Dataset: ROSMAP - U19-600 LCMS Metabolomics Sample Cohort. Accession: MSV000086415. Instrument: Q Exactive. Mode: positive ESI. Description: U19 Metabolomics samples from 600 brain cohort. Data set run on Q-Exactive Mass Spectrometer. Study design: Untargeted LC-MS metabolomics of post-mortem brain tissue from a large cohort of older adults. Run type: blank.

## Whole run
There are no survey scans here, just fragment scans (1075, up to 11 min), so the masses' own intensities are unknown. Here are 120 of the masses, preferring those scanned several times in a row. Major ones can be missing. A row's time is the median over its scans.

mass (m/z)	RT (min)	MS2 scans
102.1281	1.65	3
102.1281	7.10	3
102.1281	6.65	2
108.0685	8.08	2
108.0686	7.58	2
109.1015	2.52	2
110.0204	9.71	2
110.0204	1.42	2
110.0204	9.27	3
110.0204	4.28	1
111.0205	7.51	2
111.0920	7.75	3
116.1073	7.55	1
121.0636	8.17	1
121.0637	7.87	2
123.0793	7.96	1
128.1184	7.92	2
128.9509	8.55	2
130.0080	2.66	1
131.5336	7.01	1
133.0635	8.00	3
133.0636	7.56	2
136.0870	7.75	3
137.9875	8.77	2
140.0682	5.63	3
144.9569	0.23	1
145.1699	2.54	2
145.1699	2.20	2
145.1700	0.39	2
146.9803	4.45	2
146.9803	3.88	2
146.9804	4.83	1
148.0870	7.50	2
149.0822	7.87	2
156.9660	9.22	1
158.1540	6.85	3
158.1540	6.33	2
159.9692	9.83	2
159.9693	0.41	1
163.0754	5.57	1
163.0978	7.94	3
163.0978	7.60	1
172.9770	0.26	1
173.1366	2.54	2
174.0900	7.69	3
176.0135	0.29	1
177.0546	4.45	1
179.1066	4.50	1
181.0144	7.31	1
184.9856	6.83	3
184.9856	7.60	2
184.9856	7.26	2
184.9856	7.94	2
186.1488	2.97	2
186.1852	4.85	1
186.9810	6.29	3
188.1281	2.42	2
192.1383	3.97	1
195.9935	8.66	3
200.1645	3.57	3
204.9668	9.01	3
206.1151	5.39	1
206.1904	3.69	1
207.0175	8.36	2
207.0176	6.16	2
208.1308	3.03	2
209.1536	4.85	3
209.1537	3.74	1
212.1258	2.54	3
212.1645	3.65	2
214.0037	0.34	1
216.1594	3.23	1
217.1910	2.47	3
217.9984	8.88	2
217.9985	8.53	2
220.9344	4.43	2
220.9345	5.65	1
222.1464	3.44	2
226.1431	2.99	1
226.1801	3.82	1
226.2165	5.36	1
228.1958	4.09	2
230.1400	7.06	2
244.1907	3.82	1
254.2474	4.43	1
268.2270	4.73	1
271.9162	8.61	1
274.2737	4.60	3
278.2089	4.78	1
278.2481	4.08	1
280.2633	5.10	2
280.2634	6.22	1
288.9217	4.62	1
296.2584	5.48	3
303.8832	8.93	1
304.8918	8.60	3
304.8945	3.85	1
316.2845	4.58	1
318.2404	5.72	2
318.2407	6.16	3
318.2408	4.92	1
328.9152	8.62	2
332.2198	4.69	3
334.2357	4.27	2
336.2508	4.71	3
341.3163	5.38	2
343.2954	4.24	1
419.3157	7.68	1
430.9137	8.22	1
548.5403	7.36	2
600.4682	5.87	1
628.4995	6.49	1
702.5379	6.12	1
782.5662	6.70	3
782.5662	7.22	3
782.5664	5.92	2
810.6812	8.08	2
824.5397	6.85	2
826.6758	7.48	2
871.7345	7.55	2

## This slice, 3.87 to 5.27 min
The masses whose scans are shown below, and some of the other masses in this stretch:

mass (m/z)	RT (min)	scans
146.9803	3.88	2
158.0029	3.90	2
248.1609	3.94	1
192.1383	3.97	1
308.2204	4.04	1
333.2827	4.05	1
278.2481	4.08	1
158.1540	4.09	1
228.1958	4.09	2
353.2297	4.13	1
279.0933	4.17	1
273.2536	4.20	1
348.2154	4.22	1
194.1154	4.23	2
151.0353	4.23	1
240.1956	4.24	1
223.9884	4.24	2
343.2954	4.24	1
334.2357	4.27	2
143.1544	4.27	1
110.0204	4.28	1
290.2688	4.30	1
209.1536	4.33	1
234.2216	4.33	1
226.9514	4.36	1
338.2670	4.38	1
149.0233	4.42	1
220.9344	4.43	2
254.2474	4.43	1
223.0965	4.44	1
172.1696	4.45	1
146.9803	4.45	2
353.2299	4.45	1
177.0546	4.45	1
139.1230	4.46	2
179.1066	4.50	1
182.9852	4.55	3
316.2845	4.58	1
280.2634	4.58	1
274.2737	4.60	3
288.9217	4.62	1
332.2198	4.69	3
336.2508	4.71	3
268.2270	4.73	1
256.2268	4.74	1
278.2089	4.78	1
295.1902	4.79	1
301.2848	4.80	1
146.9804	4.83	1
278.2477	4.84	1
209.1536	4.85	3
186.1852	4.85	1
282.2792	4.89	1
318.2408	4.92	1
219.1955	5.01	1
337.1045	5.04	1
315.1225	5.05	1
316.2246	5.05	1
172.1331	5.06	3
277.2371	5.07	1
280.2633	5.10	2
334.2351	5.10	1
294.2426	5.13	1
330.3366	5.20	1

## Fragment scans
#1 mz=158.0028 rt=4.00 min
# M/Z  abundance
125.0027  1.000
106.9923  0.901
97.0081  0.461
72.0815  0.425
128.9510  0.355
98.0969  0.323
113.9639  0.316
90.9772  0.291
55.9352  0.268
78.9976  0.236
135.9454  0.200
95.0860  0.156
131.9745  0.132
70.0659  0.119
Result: Not annotated.

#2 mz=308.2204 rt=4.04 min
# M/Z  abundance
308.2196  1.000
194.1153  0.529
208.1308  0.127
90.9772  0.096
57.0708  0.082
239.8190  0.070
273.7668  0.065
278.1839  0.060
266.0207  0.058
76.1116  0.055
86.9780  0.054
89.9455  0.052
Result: Likely formula C16H31NO3 ([M+Na]+, ion C16H31NNaO3+). A better scan would help confirm this.
Candidates for C16H31NO3 [M+Na]+, with the chance of each: Gly-C14:0, CCCCCCCCCCCCCC(=O)NCC(=O)O 0.24 | other 0.76
Annotated peaks: m/z 57.0708 C4H9+ | m/z 194.1153 C9H17NNaO2+ | m/z 208.1308 C10H19NNaO2+ | m/z 308.2196 precursor

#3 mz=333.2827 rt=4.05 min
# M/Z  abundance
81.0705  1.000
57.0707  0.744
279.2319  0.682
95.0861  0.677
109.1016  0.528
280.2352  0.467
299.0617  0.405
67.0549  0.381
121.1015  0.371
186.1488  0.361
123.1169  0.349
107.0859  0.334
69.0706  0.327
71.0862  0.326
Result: Ion formula probably C18H38NO4+. What was isolated is the M+1 isotope of that ion.

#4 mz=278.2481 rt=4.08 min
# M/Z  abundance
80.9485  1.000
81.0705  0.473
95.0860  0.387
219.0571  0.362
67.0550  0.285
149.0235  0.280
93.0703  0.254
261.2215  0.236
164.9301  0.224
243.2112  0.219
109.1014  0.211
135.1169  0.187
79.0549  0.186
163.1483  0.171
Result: Ion formula probably C18H32NO+.
Annotated peaks: m/z 67.0550 C5H7+ | m/z 79.0549 C6H7+ | m/z 81.0705 C6H9+ | m/z 93.0703 C7H9+ | m/z 95.0860 C7H11+ | m/z 109.1014 C8H13+ | m/z 135.1169 C10H15+ | m/z 163.1483 C12H19+ | m/z 243.2112 C18H27+ (loss of H2O + NH3) | m/z 261.2215 C18H29O+ (loss of NH3)

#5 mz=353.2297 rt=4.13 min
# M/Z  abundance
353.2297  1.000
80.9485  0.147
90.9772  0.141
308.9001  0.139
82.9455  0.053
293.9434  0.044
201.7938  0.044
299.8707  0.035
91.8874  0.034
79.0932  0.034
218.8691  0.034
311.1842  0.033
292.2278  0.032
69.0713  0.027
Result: Composition C18H34NaO5+; not identified further. This ion alone may not settle the call.

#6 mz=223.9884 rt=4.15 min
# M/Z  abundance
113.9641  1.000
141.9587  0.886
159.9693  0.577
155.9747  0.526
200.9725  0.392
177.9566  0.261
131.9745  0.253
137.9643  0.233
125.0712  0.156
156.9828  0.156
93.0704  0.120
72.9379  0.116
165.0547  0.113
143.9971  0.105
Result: Reads as inorganic or metal-containing ion.

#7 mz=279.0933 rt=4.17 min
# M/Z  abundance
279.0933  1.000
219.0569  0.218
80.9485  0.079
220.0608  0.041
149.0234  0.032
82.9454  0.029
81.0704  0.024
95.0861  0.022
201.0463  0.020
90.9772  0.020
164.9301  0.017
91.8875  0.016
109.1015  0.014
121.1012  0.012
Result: Ion formula probably C18H16OP+.

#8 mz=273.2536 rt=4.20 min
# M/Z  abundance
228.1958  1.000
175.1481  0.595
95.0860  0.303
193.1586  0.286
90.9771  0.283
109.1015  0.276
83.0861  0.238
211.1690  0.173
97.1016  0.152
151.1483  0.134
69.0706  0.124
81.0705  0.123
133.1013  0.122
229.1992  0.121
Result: Mass differences fit C2H7N to 228.1958. Candidate ion formulas, none certain: C15H33N2O2+ 0.26.

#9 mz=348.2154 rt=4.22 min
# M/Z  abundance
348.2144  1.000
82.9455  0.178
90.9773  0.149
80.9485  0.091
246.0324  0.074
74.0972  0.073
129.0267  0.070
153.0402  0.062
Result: Ion formula probably C18H31NNaO4+. A better scan would help confirm this.

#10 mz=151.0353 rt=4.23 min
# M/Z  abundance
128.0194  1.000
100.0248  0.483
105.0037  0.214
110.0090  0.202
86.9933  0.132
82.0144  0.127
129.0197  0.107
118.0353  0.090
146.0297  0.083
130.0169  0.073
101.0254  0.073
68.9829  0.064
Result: Likely magnesium adduct ion: MgC5H7N2O2+.

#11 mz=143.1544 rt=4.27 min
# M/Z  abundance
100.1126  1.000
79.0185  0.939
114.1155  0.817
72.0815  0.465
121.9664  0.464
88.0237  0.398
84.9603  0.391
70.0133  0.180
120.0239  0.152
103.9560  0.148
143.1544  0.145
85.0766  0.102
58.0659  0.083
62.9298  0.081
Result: Likely formula C8H18N2 ([M+H]+, ion C8H19N2+). Some main peaks are unassigned, so the spectrum may be mixed.

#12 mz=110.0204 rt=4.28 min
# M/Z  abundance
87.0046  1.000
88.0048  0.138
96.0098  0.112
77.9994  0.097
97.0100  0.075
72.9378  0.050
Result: Reads as inorganic or metal-containing ion. A better scan would help confirm this.

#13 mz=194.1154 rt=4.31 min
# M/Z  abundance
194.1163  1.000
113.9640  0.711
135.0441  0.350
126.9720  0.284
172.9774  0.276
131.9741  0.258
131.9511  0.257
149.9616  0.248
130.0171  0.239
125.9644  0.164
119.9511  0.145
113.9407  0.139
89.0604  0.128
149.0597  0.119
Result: Reads as inorganic or metal-containing ion. A better scan would help confirm this.

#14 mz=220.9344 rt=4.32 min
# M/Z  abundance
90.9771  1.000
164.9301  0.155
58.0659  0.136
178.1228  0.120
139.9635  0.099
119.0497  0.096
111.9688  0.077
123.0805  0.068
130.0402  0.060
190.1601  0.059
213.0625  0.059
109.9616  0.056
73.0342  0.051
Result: Reads as inorganic or metal-containing ion.

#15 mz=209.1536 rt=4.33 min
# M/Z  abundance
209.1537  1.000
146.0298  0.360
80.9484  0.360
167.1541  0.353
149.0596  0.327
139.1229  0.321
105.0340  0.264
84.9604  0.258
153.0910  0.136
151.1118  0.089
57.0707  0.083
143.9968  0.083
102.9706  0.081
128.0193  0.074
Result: Ion formula probably C13H21O2+. A better scan would help confirm this. Some main peaks are unassigned, so the spectrum may be mixed.

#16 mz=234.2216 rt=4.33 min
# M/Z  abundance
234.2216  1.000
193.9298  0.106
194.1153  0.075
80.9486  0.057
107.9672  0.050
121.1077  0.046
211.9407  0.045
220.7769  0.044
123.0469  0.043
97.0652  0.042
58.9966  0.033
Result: Ion formula probably C16H28N+. A better scan would help confirm this.

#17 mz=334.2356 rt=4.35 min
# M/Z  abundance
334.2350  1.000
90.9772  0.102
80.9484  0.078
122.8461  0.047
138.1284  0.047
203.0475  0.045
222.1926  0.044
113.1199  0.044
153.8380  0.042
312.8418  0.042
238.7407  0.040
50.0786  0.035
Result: Ion formula probably C18H33NNaO3+. A better scan would help confirm this.

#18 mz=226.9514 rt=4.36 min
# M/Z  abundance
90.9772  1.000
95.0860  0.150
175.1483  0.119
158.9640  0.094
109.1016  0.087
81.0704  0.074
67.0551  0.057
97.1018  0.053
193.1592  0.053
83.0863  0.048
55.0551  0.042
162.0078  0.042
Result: Reads as salt cluster ion. A better scan would help confirm this.

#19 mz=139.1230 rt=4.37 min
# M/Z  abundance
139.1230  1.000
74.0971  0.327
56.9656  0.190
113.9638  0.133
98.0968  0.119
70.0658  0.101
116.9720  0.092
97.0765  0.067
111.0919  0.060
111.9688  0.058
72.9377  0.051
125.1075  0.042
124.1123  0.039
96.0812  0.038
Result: Ion formula probably C8H15N2+. The call may need more than this one scan.
Annotated peaks: m/z 70.0658 C4H8N+ (loss of C4H7N) | m/z 74.0971 C4H12N+ (loss of C4H3N) | m/z 96.0812 C6H10N+ (loss of C2H5N) | m/z 97.0765 C5H9N2+ (loss of C3H6) | m/z 98.0968 C6H12N+ (loss of C2H3N) | m/z 111.0919 C6H11N2+ (loss of C2H4) | m/z 125.1075 C7H13N2+ (loss of CH2) | m/z 139.1230 precursor

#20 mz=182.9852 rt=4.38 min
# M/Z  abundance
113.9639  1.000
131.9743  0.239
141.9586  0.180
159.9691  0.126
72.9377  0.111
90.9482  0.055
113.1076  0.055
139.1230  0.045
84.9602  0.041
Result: Reads as inorganic or metal-containing ion.

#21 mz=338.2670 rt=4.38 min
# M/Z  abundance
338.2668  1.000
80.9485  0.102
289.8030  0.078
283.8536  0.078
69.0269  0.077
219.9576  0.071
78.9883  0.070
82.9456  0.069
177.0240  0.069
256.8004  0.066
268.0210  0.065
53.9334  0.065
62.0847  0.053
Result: Composition C18H37NNaO3+; not identified further. This ion alone may not settle the call.

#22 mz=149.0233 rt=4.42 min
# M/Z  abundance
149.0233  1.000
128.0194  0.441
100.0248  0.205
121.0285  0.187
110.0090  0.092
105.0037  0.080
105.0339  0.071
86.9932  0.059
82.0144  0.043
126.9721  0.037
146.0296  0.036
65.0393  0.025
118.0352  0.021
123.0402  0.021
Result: Composition C8H5O3+; not identified further. May be an in-source fragment.

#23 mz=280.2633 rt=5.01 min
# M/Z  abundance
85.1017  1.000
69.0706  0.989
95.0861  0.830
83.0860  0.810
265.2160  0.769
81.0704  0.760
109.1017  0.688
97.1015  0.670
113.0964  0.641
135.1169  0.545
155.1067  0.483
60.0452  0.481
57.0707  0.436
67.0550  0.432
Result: Composition C18H34NO+; not identified further.
Annotated peaks: m/z 57.0707 C4H9+ | m/z 60.0452 C2H6NO+ | m/z 67.0550 C5H7+ | m/z 69.0706 C5H9+ | m/z 81.0704 C6H9+ | m/z 83.0860 C6H11+ | m/z 85.1017 C6H13+ | m/z 95.0861 C7H11+ | m/z 97.1015 C7H13+ | m/z 109.1017 C8H13+ | m/z 113.0964 C7H13O+ | m/z 135.1169 C10H15+

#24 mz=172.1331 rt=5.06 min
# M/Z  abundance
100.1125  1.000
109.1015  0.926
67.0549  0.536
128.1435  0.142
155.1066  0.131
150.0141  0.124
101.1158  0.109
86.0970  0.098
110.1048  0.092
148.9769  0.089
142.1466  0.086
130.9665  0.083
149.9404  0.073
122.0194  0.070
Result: Composition C9H18NO2+; not identified further.
Annotated peaks: m/z 67.0549 C5H7+ | m/z 109.1015 C8H13+ (loss of CH5NO2) | m/z 155.1066 C9H15O2+ (loss of NH3)

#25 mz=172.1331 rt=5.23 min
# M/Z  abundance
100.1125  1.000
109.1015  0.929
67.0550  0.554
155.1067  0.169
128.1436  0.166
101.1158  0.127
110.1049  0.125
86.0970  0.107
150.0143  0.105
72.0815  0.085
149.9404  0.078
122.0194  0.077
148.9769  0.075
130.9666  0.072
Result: Composition C9H18NO2+; not identified further.
Annotated peaks: m/z 67.0550 C5H7+ | m/z 109.1015 C8H13+ (loss of CH5NO2) | m/z 155.1067 C9H15O2+ (loss of NH3)

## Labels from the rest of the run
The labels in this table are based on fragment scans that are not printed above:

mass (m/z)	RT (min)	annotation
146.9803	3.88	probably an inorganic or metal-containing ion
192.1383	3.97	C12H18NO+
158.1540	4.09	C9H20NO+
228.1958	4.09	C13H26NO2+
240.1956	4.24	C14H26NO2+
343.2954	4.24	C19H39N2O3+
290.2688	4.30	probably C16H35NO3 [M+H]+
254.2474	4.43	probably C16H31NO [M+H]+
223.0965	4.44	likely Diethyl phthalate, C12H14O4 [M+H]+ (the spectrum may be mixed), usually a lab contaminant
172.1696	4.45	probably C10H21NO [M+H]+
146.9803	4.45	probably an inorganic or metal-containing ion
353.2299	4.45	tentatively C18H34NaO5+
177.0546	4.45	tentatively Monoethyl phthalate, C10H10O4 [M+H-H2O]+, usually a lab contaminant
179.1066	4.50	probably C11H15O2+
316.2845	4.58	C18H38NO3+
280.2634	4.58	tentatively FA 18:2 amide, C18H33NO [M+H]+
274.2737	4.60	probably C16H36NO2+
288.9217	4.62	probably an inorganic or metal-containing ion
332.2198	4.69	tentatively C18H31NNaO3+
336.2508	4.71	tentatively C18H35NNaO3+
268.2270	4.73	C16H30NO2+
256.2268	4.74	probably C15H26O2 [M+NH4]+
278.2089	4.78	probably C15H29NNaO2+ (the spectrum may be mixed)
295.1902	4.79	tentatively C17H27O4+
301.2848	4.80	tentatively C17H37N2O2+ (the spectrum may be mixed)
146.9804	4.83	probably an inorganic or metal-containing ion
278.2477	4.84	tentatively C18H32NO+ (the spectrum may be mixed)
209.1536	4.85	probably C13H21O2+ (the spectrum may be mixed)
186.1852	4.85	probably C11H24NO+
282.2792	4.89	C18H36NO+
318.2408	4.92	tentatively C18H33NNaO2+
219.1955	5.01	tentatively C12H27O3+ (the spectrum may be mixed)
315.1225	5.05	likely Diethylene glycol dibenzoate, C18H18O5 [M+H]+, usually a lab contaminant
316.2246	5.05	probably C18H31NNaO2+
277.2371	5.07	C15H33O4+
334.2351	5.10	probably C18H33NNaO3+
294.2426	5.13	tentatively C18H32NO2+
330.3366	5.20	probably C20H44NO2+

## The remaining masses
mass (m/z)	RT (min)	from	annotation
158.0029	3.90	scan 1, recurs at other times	no label (perhaps background, or a peak's tail)
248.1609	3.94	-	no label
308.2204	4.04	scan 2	probably C16H31NO3 [M+Na]+
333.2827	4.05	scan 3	perhaps an isotope peak of C18H38NO4+
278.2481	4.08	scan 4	tentatively C18H32NO+
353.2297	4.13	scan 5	probably C18H34NaO5+
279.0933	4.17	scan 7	tentatively C18H16OP+
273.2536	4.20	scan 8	no label
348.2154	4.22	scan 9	tentatively C18H31NNaO4+
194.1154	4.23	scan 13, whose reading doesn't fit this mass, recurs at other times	no label (perhaps background, or a peak's tail)
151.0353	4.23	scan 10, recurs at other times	probably a magnesium adduct ion (perhaps background, or a peak's tail)
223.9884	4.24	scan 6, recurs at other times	probably an inorganic or metal-containing ion (perhaps background, or a peak's tail)
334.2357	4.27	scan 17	tentatively C18H33NNaO3+
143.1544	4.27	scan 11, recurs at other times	probably C8H18N2 [M+H]+ (the spectrum may be mixed) (perhaps background, or a peak's tail)
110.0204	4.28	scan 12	probably an inorganic or metal-containing ion
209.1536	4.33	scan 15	tentatively C13H21O2+ (the spectrum may be mixed)
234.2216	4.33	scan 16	tentatively C16H28N+
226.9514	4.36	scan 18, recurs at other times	probably a salt cluster ion (perhaps background, or a peak's tail)
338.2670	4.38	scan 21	probably C18H37NNaO3+
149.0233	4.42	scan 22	probably C8H5O3+
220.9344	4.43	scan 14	probably an inorganic or metal-containing ion
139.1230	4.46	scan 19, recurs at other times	tentatively C8H15N2+ (perhaps background, or a peak's tail)
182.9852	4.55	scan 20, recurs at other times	probably an inorganic or metal-containing ion (perhaps background, or a peak's tail)
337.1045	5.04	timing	probably [M+Na]+ of the molecule that gives 315.1225 (likely Diethylene glycol dibenzoate), usually a lab contaminant
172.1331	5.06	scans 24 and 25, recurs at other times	C9H18NO2+ (perhaps background, or a peak's tail)
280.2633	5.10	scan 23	C18H34NO+

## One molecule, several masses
- At 5.05 min, 2 masses probably come from one molecule, likely Diethylene glycol dibenzoate (C18H18O5), usually a lab contaminant: 315.1225 [M+H]+ and 337.1045 [M+Na]+.